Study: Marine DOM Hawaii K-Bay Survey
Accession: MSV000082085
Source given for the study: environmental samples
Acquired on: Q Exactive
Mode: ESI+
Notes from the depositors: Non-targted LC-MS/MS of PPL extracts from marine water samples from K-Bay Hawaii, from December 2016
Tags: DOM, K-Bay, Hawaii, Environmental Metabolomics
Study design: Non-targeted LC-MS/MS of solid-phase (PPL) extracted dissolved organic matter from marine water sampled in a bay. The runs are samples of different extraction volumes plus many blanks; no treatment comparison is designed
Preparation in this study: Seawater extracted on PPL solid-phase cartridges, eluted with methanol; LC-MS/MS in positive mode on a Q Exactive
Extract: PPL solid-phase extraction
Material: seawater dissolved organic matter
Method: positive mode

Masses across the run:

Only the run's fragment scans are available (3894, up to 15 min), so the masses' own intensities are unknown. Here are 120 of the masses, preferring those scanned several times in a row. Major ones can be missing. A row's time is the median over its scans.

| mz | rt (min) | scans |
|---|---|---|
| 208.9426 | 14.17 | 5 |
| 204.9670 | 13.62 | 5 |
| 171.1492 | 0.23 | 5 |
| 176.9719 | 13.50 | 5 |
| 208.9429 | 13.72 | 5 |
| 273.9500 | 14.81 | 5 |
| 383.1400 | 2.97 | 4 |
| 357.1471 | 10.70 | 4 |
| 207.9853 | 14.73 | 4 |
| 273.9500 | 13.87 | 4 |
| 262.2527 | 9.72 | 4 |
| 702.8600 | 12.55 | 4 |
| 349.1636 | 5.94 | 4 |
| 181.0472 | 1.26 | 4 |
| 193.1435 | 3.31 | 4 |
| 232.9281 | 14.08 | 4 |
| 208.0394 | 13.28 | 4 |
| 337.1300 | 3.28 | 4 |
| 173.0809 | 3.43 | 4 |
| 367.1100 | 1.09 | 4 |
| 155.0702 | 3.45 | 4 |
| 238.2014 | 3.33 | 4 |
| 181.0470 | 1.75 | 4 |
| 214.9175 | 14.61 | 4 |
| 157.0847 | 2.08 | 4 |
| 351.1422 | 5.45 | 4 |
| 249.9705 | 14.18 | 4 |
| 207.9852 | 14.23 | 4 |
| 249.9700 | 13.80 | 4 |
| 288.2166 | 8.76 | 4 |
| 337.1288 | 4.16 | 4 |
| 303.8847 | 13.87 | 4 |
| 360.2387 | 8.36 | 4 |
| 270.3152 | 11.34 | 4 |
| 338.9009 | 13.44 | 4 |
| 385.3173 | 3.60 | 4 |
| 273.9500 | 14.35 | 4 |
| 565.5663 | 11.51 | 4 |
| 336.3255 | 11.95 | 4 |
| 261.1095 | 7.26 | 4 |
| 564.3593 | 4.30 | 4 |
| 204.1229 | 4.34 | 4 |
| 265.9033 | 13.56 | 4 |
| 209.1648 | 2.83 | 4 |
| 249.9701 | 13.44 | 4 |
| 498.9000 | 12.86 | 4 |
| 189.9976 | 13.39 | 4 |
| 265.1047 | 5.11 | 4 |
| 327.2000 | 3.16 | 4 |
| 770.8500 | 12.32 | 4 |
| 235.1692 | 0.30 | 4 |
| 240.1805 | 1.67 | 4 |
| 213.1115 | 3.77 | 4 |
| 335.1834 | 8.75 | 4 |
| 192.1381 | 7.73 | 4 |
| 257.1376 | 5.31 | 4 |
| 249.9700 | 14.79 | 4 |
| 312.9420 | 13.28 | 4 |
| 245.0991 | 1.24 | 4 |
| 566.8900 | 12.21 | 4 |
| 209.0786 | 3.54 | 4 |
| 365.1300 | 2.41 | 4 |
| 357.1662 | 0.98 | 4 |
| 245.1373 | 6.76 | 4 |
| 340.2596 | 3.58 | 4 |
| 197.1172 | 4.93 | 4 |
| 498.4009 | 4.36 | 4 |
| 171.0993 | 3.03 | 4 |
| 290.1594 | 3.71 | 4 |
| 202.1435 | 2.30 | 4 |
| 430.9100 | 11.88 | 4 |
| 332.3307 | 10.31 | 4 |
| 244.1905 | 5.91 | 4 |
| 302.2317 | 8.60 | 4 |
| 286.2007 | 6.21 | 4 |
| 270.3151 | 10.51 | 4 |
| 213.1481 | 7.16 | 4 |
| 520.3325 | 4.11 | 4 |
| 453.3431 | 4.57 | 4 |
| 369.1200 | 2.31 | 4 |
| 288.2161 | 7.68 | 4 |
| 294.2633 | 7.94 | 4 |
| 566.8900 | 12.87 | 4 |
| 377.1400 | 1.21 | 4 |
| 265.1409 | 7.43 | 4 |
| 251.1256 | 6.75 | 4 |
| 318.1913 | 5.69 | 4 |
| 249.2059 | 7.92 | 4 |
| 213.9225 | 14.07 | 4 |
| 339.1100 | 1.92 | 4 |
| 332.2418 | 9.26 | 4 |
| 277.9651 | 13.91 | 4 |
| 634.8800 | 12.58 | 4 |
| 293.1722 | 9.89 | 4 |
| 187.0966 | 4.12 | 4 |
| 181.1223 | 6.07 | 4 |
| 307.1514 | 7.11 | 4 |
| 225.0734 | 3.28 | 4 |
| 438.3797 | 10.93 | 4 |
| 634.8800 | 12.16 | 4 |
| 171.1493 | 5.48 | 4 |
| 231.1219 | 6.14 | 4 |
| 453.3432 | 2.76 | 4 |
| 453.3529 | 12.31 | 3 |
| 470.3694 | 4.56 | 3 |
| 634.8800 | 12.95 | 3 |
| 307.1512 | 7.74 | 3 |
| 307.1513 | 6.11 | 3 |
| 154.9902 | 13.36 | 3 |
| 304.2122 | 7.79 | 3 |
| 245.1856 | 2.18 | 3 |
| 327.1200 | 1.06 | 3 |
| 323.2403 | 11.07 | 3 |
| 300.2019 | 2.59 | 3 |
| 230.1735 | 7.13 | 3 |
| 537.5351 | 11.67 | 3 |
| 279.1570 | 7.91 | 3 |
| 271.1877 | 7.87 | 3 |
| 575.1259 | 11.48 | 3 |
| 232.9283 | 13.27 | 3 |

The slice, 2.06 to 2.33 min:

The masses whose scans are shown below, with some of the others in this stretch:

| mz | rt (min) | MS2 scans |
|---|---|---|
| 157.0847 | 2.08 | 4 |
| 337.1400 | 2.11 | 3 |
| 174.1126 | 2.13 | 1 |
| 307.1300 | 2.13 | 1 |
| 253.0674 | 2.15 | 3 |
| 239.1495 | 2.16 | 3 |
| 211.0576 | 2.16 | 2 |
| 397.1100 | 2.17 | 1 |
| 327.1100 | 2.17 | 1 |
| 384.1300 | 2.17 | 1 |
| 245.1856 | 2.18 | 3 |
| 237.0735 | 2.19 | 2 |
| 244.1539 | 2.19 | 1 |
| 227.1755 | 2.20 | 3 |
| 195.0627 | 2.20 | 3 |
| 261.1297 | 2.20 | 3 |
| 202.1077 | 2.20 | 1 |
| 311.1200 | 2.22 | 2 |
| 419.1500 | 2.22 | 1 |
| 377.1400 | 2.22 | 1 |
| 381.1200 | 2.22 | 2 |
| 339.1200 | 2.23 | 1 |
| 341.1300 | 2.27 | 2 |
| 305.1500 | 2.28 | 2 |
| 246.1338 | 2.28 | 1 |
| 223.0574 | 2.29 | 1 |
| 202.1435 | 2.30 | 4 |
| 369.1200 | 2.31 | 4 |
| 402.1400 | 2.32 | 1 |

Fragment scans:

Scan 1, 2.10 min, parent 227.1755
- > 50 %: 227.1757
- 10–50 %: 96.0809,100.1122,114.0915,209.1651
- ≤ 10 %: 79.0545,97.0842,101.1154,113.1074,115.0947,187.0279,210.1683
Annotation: The ion is C12H23N2O2+.
Peaks:
79.0545 = C6H7+
96.0809 = C6H10N+
100.1122 = C6H14N+
113.1074 = C6H13N2+
114.0915 = C6H12NO+
209.1651 = C12H21N2O+
227.1757 = C12H23N2O2+ (precursor)

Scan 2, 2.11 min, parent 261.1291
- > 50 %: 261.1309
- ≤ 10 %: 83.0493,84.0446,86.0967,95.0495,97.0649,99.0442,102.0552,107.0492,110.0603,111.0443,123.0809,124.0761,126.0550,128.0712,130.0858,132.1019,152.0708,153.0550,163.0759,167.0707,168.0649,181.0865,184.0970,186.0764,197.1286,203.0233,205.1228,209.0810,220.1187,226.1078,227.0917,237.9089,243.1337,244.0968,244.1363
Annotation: Low-mass fragments fit 128.0712 C6H10NO2+, 124.0761 C7H10NO+, 123.0809 C8H11O+, 95.0495 C6H7O+, 83.0493 C5H7O+. No confident formula. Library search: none.

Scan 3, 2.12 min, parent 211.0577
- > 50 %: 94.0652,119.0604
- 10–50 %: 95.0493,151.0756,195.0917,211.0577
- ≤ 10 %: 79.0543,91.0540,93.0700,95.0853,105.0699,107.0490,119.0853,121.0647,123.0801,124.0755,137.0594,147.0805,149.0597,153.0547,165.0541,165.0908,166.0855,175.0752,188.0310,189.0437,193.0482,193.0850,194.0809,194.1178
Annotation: Low-mass fragments fit 119.0604 C7H7N2+, 95.0493 C6H7O+. No confident formula. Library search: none.

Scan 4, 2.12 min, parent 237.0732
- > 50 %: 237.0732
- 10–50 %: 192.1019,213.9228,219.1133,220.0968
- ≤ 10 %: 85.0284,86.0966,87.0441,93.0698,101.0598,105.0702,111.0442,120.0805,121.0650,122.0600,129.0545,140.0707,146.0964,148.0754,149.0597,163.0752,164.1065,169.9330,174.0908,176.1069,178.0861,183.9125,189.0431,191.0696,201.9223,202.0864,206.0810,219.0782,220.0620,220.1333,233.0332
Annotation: Low-mass fragments fit 121.0650 C8H9O+, 105.0702 C8H9+, 93.0698 C7H9+, 87.0441 C4H7O2+, 86.0966 C5H12N+, 85.0284 C4H5O2+. No confident formula. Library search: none.

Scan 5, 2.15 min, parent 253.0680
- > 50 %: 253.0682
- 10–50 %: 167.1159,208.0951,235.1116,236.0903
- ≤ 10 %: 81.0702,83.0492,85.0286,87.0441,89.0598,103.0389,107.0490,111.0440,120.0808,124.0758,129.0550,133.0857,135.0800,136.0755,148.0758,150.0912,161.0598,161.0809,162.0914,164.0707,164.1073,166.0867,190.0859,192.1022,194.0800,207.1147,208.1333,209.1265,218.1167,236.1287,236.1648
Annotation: Low-mass fragments fit 129.0550 C6H9O3+, 103.0389 C4H7O3+, 89.0598 C4H9O2+, 87.0441 C4H7O2+, 85.0286 C4H5O2+, 81.0702 C6H9+. No confident formula. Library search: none.

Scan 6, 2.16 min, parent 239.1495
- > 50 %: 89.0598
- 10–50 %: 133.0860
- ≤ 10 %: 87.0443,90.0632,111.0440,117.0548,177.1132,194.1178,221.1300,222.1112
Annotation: Likely pentaethylene glycol, OCCOCCOCCOCCOCCO or a close isomer (C10H22O6, [M+H]+). Likely class: Organooxygen compounds.
Ranked candidates for C10H22O6 [M+H]+:
pentaethylene glycol, OCCOCCOCCOCCOCCO (0.38)
not listed (0.62)
Peaks:
87.0443 = C4H7O2+
89.0598 = C4H9O2+
111.0440 = C6H7O2+
117.0548 = C5H9O3+
133.0860 = C6H13O3+
177.1132 = C8H17O4+

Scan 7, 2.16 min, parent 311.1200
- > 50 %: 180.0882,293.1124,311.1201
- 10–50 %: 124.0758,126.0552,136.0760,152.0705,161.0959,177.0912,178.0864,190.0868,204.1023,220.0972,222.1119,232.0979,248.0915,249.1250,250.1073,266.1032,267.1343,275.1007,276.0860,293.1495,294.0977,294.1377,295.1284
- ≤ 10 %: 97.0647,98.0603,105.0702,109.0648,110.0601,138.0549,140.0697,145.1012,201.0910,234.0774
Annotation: Low-mass fragments fit 145.1012 C11H13+, 136.0760 C8H10NO+, 126.0552 C6H8NO2+, 105.0702 C8H9+, 98.0603 C5H8NO+. No confident formula. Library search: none.

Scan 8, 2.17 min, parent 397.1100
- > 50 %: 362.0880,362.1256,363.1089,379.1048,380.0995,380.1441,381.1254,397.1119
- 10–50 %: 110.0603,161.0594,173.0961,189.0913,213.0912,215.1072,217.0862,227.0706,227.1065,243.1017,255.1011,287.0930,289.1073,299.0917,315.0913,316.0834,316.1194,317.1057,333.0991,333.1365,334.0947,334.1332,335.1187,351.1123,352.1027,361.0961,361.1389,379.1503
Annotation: Low-mass fragments fit 110.0603 C6H8NO+. No confident formula. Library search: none.

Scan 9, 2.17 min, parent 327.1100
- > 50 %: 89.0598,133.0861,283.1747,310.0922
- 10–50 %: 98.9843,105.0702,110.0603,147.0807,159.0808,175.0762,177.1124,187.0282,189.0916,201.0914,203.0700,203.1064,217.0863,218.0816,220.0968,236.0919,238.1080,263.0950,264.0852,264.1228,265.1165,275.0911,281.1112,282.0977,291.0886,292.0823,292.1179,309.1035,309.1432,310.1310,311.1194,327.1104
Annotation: Ion formula probably C15H19O8+.

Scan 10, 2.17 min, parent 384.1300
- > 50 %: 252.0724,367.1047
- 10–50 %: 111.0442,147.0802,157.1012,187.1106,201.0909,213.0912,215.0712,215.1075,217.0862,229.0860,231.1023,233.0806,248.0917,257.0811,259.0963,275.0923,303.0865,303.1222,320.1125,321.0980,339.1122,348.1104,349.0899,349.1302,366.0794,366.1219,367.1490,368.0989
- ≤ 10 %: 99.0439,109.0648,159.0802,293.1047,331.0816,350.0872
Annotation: Neutral losses: NH3 to 367.1047, 2 H2O to 348.1104. Low-mass fragments fit 157.1012 C12H13+. No confident formula. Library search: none.

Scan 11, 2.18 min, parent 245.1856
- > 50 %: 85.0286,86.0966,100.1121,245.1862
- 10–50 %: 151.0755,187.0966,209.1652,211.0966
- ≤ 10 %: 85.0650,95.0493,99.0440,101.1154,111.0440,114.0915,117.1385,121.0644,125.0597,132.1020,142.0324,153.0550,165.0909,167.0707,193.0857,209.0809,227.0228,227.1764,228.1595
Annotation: Ion C12H25N2O3+, likely [M+H]+ of C12H24N2O3; structure open.
Peaks:
85.0286 = C4H5O2+
85.0650 = C5H9O+
86.0966 = C5H12N+
95.0493 = C6H7O+
99.0440 = C5H7O2+
100.1121 = C6H14N+
111.0440 = C6H7O2+
114.0915 = C6H12NO+
117.1385 = C6H17N2+
121.0644 = C8H9O+
125.0597 = C7H9O2+
132.1020 = C6H14NO2+
209.1652 = C12H21N2O+
227.1764 = C12H23N2O2+
228.1595 = C12H22NO3+
245.1862 = C12H25N2O3+ (precursor)

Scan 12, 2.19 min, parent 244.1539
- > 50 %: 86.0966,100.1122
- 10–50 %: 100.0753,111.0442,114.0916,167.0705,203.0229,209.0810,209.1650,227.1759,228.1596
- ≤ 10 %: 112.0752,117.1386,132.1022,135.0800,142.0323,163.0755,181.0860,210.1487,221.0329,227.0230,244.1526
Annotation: Ion formula probably C12H22NO4+. This scan alone may not settle the call.
Peaks:
86.0966 = C5H12N+
100.0753 = C5H10NO+
100.1122 = C6H14N+
111.0442 = C6H7O2+
112.0752 = C6H10NO+
114.0916 = C6H12NO+
132.1022 = C6H14NO2+
135.0800 = C9H11O+
163.0755 = C10H11O2+
167.0705 = C9H11O3+
181.0860 = C10H13O3+
244.1526 = C12H22NO4+ (precursor)

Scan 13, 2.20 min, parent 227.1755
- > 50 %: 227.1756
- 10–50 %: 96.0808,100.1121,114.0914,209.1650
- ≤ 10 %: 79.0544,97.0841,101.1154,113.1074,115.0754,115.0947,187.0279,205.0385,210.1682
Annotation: The ion is C12H23N2O2+.
Peaks:
79.0544 = C6H7+
96.0808 = C6H10N+
100.1121 = C6H14N+
113.1074 = C6H13N2+
114.0914 = C6H12NO+
115.0754 = C6H11O2+
209.1650 = C12H21N2O+
227.1756 = C12H23N2O2+ (precursor)

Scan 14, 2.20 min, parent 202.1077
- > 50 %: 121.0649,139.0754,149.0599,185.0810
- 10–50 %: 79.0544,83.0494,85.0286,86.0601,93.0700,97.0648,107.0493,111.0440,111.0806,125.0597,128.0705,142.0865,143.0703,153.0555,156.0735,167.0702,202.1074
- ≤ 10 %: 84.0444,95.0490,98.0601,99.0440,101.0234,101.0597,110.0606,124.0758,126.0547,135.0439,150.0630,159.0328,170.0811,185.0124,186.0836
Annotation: The ion is C9H16NO4+.
Peaks:
79.0544 = C6H7+
83.0494 = C5H7O+
84.0444 = C4H6NO+
85.0286 = C4H5O2+
86.0601 = C4H8NO+
93.0700 = C7H9+
95.0490 = C6H7O+
97.0648 = C6H9O+
98.0601 = C5H8NO+
99.0440 = C5H7O2+
101.0234 = C4H5O3+
101.0597 = C5H9O2+
107.0493 = C7H7O+
110.0606 = C6H8NO+
111.0440 = C6H7O2+
111.0806 = C7H11O+
121.0649 = C8H9O+
124.0758 = C7H10NO+
125.0597 = C7H9O2+
126.0547 = C6H8NO2+
128.0705 = C6H10NO2+
135.0439 = C8H7O2+
139.0754 = C8H11O2+
142.0865 = C7H12NO2+
143.0703 = C7H11O3+
149.0599 = C9H9O2+
153.0555 = C8H9O3+
167.0702 = C9H11O3+
170.0811 = C8H12NO3+
185.0810 = C9H13O4+
202.1074 = C9H16NO4+ (precursor)

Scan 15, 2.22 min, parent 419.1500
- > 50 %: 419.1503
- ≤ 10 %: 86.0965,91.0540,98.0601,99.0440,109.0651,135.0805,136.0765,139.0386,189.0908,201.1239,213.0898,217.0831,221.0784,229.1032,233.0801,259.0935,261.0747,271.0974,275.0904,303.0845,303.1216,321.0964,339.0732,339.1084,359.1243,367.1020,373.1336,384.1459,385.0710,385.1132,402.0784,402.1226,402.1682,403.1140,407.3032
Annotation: Neutral losses: NH3 to 402.1226. Low-mass fragments fit 136.0765 C8H10NO+, 109.0651 C7H9O+, 91.0540 C7H7+, 86.0965 C5H12N+. No confident formula. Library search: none.

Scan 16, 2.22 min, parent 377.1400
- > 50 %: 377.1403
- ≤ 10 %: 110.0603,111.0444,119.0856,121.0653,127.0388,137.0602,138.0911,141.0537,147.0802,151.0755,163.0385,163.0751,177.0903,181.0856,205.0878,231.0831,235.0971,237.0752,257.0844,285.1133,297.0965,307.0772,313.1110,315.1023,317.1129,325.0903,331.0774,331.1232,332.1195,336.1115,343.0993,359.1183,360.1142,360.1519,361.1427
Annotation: Neutral losses: NH3 to 360.1142, CH3NO to 332.1195, C6H10O4 to 231.0831. Low-mass fragments fit 121.0653 C8H9O+, 119.0856 C9H11+, 111.0444 C6H7O2+, 110.0603 C6H8NO+. No confident formula. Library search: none.

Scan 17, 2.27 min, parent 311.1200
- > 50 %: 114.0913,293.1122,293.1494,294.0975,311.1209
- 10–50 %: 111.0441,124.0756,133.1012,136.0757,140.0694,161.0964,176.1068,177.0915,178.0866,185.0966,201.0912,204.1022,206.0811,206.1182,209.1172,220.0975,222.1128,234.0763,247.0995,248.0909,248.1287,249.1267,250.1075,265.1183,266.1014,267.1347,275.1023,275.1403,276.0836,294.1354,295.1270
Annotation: Neutral losses: H2O + NH3 to 276.0836. Low-mass fragments fit 133.1012 C10H13+. No confident formula. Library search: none.

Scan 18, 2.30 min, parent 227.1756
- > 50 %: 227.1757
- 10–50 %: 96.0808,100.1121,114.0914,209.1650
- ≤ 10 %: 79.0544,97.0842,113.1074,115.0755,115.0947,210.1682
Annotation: The ion is C12H23N2O2+.
Peaks:
79.0544 = C6H7+
96.0808 = C6H10N+
100.1121 = C6H14N+
113.1074 = C6H13N2+
114.0914 = C6H12NO+
115.0755 = C6H11O2+
209.1650 = C12H21N2O+
227.1757 = C12H23N2O2+ (precursor)

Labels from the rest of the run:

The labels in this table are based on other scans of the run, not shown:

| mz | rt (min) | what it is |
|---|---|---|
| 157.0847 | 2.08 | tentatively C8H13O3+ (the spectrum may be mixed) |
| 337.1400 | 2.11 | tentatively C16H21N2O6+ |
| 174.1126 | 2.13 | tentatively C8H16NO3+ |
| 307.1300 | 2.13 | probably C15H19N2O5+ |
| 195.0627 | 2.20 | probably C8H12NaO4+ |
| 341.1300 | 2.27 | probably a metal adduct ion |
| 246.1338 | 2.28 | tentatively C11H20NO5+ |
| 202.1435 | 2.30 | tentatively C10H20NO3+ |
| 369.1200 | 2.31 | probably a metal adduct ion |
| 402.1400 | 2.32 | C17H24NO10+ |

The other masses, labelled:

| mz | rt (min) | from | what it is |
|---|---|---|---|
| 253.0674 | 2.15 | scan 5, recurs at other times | unlabelled (perhaps background, or a peak's tail) |
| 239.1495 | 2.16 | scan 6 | likely pentaethylene glycol or an isomer, C10H22O6 [M+H]+, usually a lab contaminant |
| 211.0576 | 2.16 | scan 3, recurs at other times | unlabelled (perhaps background, or a peak's tail) |
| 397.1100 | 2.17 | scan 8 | unlabelled |
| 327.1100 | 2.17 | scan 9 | tentatively C15H19O8+ |
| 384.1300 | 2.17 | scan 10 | unlabelled |
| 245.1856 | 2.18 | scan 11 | probably C12H24N2O3 [M+H]+ |
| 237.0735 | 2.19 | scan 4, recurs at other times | unlabelled (perhaps background, or a peak's tail) |
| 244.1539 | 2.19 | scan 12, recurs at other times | tentatively C12H22NO4+ (perhaps background, or a peak's tail) |
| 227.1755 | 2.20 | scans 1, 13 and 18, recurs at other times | C12H23N2O2+ (perhaps background, or a peak's tail) |
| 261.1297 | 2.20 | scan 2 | unlabelled |
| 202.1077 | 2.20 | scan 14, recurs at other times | C9H16NO4+ (perhaps background, or a peak's tail) |
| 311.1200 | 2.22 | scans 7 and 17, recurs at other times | unlabelled (perhaps background, or a peak's tail) |
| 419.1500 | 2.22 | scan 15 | unlabelled |
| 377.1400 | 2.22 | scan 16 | unlabelled |
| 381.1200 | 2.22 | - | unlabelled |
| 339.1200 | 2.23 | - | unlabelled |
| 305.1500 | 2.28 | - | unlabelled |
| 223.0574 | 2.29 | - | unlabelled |